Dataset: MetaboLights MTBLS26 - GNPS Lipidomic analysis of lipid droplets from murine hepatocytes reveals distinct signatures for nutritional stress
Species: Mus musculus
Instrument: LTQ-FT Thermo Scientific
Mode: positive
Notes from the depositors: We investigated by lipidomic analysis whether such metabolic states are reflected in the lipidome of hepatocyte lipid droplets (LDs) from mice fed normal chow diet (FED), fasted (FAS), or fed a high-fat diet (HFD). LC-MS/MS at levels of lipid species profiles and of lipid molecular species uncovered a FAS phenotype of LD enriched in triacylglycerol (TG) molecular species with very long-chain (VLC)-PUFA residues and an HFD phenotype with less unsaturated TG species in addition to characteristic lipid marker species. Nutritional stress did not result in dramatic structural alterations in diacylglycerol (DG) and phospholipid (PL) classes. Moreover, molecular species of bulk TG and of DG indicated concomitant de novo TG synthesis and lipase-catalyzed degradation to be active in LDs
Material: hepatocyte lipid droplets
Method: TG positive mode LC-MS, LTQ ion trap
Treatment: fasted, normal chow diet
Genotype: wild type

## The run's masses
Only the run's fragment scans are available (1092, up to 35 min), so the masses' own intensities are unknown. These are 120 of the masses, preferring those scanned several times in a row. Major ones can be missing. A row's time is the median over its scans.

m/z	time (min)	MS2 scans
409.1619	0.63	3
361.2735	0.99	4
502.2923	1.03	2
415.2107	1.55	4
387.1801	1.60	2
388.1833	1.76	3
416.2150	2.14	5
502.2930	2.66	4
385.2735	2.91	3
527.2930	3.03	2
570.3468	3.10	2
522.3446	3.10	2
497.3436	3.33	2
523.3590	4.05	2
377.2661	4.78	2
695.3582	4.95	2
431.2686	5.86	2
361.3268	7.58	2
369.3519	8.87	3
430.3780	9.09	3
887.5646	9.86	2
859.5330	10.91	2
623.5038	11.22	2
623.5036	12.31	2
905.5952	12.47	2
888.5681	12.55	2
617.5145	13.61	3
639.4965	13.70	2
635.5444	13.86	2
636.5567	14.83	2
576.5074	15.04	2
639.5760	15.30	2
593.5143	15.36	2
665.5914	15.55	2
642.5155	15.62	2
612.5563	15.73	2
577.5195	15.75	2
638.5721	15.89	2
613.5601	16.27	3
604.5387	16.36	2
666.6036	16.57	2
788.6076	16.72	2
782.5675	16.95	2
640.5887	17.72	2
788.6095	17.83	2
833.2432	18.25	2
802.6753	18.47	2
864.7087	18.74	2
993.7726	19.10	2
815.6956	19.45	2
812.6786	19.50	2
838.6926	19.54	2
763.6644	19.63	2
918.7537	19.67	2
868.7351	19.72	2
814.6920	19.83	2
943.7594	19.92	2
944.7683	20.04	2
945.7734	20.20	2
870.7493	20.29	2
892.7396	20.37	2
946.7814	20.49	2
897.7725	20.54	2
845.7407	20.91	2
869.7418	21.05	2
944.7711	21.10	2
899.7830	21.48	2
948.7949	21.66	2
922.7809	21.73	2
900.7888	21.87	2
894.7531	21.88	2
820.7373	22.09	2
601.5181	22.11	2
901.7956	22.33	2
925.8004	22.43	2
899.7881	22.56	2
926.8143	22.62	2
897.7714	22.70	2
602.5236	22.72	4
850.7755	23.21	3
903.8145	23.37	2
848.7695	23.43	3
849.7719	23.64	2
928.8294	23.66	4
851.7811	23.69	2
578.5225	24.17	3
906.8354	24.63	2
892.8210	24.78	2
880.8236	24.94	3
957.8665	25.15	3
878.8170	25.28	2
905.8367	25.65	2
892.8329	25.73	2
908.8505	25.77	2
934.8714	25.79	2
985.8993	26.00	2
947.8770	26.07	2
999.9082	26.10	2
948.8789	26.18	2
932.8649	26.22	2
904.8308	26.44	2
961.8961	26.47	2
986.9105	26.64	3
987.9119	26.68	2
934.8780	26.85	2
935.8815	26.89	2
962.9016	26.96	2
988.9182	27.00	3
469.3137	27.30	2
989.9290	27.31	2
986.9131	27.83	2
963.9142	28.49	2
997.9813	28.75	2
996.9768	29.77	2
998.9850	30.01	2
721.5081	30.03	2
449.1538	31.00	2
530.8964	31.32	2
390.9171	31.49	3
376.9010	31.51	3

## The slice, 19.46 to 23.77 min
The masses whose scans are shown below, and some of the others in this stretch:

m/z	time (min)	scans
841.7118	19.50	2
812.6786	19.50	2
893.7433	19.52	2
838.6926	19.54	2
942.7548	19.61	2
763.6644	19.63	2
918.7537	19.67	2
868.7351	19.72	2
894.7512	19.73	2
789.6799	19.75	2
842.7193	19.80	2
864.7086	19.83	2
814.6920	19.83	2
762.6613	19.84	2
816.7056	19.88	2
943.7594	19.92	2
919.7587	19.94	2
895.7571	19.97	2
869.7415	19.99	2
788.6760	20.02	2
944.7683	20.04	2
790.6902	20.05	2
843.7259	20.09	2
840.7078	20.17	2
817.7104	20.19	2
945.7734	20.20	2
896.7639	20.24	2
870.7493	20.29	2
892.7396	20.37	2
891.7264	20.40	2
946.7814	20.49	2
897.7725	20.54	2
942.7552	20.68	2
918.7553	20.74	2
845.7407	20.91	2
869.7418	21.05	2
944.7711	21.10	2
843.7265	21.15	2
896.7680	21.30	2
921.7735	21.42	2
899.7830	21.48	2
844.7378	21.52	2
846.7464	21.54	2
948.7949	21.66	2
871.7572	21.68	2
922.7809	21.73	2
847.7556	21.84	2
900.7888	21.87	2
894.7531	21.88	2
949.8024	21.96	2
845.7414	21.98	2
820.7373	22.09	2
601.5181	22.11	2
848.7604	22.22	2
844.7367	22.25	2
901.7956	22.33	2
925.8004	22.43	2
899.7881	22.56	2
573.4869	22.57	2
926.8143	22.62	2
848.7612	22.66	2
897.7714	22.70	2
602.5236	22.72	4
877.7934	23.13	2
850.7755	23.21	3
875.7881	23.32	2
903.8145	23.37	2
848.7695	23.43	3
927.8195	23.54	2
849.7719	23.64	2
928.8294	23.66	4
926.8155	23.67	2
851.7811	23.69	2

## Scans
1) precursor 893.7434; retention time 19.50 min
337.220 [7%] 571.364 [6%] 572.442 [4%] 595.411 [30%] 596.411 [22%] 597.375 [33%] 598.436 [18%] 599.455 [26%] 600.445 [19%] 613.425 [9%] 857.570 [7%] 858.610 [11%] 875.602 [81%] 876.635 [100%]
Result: Best ion formula, uncertain: C57H98NO6+. The selected precursor is its M+1 isotope peak.

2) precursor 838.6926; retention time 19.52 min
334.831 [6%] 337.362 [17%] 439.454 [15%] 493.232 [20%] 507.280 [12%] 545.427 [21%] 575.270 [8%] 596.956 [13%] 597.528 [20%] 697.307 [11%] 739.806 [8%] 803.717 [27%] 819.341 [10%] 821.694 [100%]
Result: Best ion formula, uncertain: C53H92NO6+. A better scan would help confirm this. (p = 0.69).
Annotated peaks: 439.454: C29H59O2+; 597.528: C40H69O3+

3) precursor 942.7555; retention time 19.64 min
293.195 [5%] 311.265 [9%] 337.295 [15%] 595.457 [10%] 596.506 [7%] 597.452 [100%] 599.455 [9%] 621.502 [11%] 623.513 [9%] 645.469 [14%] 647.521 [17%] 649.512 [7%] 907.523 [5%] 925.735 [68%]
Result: Best ion formula, uncertain: C61H100NO6+.
Annotated peaks: 293.195: C14H29O6+; 596.506: C39H66NO3+; 597.452: C38H61O5+; 621.502: C45H65O+; 647.521: C40H71O6+; 925.735: C61H97O6+ (NH3 lost)

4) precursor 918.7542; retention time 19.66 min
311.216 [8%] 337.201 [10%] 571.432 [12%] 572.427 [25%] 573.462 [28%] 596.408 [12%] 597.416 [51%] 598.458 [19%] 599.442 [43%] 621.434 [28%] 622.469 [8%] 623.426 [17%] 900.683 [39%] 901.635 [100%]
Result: Best ion formula, uncertain: C59H100NO6+. A better scan would help confirm this. (p = 0.72).
Annotated peaks: 337.201: C19H29O5+; 571.432: C36H59O5+; 572.427: C35H58NO5+; 573.462: C40H61O2+; 597.416: C37H57O6+; 623.426: C39H59O6+

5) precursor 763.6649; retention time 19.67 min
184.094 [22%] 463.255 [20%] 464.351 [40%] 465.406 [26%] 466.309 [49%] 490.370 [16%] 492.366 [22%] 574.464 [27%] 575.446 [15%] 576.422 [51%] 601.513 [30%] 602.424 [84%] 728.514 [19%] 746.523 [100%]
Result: Best ion formula, uncertain: C47H88NO6+. The selected precursor is its M+1 isotope peak.

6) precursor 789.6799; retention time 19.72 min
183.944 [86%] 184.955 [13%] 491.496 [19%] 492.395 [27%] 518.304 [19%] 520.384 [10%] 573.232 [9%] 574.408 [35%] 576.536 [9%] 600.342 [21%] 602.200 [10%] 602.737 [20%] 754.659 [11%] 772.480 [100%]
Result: Best ion formula, uncertain: C49H90NO6+. The selected precursor is its M+1 isotope peak.

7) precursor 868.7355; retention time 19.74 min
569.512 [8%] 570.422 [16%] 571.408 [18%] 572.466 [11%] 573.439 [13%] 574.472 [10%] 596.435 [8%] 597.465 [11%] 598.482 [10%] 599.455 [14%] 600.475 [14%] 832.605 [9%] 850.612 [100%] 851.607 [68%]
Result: Best ion formula, uncertain: C55H98NO6+. A better scan would help confirm this. Some main peaks are unassigned, so the spectrum may be mixed.

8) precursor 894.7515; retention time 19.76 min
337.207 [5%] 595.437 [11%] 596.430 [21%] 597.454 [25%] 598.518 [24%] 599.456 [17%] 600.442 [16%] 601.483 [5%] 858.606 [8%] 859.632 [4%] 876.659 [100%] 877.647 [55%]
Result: Best ion formula, uncertain: C57H100NO6+. Some main peaks are unassigned, so the spectrum may be mixed.

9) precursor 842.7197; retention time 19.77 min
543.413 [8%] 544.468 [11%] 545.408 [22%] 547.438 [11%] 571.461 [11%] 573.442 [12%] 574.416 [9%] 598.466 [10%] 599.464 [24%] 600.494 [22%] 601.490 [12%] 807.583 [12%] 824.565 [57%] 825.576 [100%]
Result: Best ion formula, uncertain: C53H96NO6+. A better scan would help confirm this. Some main peaks are unassigned, so the spectrum may be mixed.

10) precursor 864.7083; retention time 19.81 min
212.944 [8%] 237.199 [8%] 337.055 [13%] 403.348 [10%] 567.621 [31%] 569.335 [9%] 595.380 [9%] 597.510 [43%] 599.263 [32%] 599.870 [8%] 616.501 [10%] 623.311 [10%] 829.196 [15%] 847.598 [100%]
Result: Best ion formula, uncertain: C55H94NO6+. A better scan would help confirm this. Some main peaks are unassigned, so the spectrum may be mixed.

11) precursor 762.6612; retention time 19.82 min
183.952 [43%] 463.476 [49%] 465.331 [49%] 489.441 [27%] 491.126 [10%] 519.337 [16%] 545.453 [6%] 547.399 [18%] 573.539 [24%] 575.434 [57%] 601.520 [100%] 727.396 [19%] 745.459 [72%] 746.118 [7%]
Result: Best ion formula, uncertain: C47H88NO6+. Some main peaks are unassigned, so the spectrum may be mixed.

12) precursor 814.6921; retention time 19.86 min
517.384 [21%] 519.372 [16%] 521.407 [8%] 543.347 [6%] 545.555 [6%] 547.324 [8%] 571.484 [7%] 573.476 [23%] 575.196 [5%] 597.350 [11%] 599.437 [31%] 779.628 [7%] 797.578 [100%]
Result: Best ion formula, uncertain: C51H92NO6+. A better scan would help confirm this. Some main peaks are unassigned, so the spectrum may be mixed.

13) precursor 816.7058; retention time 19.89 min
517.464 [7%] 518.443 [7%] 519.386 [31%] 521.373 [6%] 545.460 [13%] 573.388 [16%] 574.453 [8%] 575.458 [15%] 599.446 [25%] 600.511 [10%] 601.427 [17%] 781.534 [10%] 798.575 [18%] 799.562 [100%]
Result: Best ion formula, uncertain: C51H94NO6+. Some main peaks are unassigned, so the spectrum may be mixed.

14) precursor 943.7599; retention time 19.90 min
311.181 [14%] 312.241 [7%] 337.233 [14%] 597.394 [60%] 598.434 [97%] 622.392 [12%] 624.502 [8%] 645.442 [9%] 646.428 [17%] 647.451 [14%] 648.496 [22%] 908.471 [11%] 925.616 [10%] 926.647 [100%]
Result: Best ion formula, uncertain: C61H100NO6+. The selected precursor is its M+1 isotope peak.

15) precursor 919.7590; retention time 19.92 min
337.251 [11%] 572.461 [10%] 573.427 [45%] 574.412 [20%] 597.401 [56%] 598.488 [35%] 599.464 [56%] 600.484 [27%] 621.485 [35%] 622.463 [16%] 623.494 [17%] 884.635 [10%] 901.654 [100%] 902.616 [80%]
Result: Best ion formula, uncertain: C59H100NO6+. The selected precursor is its M+1 isotope peak. (p = 0.66)

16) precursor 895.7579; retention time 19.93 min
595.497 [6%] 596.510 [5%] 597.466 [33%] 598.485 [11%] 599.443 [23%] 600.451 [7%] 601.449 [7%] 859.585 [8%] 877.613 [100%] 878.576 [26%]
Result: Best ion formula, uncertain: C57H100NO6+. The selected precursor is its M+1 isotope peak.

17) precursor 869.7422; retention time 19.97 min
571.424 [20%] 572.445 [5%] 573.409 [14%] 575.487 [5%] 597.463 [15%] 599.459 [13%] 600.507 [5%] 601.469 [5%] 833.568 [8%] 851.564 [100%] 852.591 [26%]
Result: Best ion formula, uncertain: C55H98NO6+. The selected precursor is its M+1 isotope peak.

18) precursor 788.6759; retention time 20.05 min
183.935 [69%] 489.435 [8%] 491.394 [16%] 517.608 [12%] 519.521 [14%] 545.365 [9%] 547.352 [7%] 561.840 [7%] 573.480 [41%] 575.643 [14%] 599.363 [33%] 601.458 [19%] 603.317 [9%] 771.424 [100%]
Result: Best ion formula, uncertain: C49H90NO6+. Some main peaks are unassigned, so the spectrum may be mixed.

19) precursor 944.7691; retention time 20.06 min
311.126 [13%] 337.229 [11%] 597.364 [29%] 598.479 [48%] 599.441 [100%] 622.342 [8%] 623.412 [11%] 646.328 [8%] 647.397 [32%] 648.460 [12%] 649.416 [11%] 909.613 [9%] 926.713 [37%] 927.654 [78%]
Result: Best ion formula, uncertain: C61H102NO6+. Some main peaks are unassigned, so the spectrum may be mixed.

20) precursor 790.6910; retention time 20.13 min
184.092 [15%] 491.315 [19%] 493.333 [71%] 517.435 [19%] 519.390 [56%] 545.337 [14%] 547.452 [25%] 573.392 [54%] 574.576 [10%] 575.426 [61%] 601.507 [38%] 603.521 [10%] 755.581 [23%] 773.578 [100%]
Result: Best ion formula, uncertain: C49H92NO6+. Some main peaks are unassigned, so the spectrum may be mixed.

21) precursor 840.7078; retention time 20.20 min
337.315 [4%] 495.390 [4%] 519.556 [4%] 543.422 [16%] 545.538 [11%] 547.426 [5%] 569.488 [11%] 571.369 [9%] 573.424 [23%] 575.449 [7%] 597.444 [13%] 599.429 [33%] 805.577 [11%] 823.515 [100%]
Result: Best ion formula, uncertain: C53H94NO6+. Some main peaks are unassigned, so the spectrum may be mixed.

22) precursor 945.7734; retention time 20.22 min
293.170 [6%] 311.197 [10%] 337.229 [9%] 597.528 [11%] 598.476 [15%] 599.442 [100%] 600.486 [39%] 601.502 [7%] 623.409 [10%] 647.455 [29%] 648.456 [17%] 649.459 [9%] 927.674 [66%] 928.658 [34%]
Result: Best ion formula, uncertain: C61H102NO6+. The selected precursor is its M+1 isotope peak. (p = 0.67)

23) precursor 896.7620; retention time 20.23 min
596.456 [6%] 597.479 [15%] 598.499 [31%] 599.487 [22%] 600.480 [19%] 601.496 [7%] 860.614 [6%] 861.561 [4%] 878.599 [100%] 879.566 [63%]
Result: Best ion formula, uncertain: C57H102NO6+. Some main peaks are unassigned, so the spectrum may be mixed.

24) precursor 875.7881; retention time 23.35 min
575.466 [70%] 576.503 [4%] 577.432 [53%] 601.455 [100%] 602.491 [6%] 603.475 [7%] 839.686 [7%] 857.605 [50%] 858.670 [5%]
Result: Best ion formula, uncertain: C54H103N2O6+. Another ion of the same compound would help confirm this. Some main peaks are unassigned, so the spectrum may be mixed.

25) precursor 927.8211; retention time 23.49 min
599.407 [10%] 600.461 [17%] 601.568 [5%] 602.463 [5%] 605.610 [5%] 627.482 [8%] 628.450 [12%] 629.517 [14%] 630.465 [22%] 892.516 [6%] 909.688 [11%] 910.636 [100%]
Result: Best ion formula, uncertain: C59H108NO6+. The selected precursor is its M+1 isotope peak.

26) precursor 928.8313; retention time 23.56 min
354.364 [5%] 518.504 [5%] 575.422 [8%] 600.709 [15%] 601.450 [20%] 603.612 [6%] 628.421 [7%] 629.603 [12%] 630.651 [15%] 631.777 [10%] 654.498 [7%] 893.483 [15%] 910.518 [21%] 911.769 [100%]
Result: Best ion formula, uncertain: C59H110NO6+. Some main peaks are unassigned, so the spectrum may be mixed.

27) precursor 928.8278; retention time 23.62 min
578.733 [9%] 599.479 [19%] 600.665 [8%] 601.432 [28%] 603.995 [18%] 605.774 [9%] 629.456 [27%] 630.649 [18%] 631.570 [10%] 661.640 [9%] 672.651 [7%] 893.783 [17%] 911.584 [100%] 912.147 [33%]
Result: Best ion formula, uncertain: C59H110NO6+. Some main peaks are unassigned, so the spectrum may be mixed.

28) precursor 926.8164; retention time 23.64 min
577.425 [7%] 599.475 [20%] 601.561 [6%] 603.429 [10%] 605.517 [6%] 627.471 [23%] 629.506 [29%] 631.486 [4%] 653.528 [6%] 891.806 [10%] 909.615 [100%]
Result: Best ion formula, uncertain: C59H108NO6+. Some main peaks are unassigned, so the spectrum may be mixed.

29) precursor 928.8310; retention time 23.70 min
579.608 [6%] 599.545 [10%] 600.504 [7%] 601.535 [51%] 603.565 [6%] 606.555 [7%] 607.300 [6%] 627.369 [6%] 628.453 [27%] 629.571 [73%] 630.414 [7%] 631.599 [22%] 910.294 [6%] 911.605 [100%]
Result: Best ion formula, uncertain: C59H110NO6+. (p = 0.62).
Annotated peaks: 579.608: C39H79O2+; 599.545: C40H71O3+; 600.504: C38H66NO4+; 601.535: C36H73O6+; 629.571: C38H77O6+; 631.599: C42H79O3+

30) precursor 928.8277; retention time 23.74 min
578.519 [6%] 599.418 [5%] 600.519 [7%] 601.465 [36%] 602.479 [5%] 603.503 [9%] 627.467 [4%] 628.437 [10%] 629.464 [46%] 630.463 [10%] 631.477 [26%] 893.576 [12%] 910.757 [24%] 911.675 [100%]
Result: Best ion formula, uncertain: C59H110NO6+. A better scan would help confirm this. Some main peaks are unassigned, so the spectrum may be mixed.

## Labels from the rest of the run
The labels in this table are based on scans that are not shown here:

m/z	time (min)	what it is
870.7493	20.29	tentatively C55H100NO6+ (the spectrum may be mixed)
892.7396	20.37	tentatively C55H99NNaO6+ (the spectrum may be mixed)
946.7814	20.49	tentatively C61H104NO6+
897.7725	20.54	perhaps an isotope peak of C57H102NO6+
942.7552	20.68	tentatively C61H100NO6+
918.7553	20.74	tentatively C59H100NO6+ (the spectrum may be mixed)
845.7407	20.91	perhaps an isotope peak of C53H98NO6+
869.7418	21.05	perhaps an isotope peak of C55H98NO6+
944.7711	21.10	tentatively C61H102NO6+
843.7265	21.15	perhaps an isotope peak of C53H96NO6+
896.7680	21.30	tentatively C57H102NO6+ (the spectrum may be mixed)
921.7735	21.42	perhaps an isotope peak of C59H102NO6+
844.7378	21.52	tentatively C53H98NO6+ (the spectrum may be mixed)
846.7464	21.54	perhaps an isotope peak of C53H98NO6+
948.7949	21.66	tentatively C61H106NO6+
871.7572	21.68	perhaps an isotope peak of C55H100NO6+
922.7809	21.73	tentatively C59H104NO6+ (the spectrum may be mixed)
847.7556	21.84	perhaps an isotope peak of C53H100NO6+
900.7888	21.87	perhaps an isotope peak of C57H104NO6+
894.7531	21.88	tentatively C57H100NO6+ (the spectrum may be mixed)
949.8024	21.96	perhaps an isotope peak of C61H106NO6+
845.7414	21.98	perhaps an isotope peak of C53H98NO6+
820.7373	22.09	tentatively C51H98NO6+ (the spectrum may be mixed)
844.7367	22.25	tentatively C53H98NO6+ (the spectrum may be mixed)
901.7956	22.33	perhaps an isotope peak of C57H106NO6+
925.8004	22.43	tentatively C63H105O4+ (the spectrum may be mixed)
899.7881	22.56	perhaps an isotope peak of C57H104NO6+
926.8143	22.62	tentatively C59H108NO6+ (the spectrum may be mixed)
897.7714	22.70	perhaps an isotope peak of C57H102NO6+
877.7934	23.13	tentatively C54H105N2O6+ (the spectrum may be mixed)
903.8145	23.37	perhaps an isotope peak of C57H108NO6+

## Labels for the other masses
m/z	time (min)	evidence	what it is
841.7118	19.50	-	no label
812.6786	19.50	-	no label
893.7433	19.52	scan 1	perhaps an isotope peak of C57H98NO6+
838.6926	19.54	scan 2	tentatively C53H92NO6+
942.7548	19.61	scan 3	tentatively C61H100NO6+
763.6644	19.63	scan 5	perhaps an isotope peak of C47H88NO6+
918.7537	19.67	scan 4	tentatively C59H100NO6+
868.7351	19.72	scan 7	tentatively C55H98NO6+ (the spectrum may be mixed)
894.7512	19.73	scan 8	tentatively C57H100NO6+ (the spectrum may be mixed)
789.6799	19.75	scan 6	perhaps an isotope peak of C49H90NO6+
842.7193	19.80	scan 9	tentatively C53H96NO6+ (the spectrum may be mixed)
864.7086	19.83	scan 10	tentatively C55H94NO6+ (the spectrum may be mixed)
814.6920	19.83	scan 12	tentatively C51H92NO6+ (the spectrum may be mixed)
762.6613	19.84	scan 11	tentatively C47H88NO6+ (the spectrum may be mixed)
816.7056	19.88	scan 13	tentatively C51H94NO6+ (the spectrum may be mixed)
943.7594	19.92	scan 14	perhaps an isotope peak of C61H100NO6+
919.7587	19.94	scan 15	perhaps an isotope peak of C59H100NO6+
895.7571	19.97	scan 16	perhaps an isotope peak of C57H100NO6+
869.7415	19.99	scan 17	perhaps an isotope peak of C55H98NO6+
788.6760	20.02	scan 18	tentatively C49H90NO6+ (the spectrum may be mixed)
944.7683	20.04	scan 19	tentatively C61H102NO6+ (the spectrum may be mixed)
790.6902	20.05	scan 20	tentatively C49H92NO6+ (the spectrum may be mixed)
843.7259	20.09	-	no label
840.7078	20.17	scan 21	tentatively C53H94NO6+ (the spectrum may be mixed)
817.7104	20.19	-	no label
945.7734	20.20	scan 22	perhaps an isotope peak of C61H102NO6+
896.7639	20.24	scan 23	tentatively C57H102NO6+ (the spectrum may be mixed)
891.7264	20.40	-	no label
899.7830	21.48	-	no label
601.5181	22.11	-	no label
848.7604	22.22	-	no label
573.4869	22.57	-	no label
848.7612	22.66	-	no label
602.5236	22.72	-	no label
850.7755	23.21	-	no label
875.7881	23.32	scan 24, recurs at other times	tentatively C54H103N2O6+ (the spectrum may be mixed) (perhaps background, or a peak's tail)
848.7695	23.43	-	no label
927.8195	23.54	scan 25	perhaps an isotope peak of C59H108NO6+
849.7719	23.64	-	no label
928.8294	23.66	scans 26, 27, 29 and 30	tentatively C59H110NO6+ (the spectrum may be mixed)
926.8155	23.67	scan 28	tentatively C59H108NO6+ (the spectrum may be mixed)
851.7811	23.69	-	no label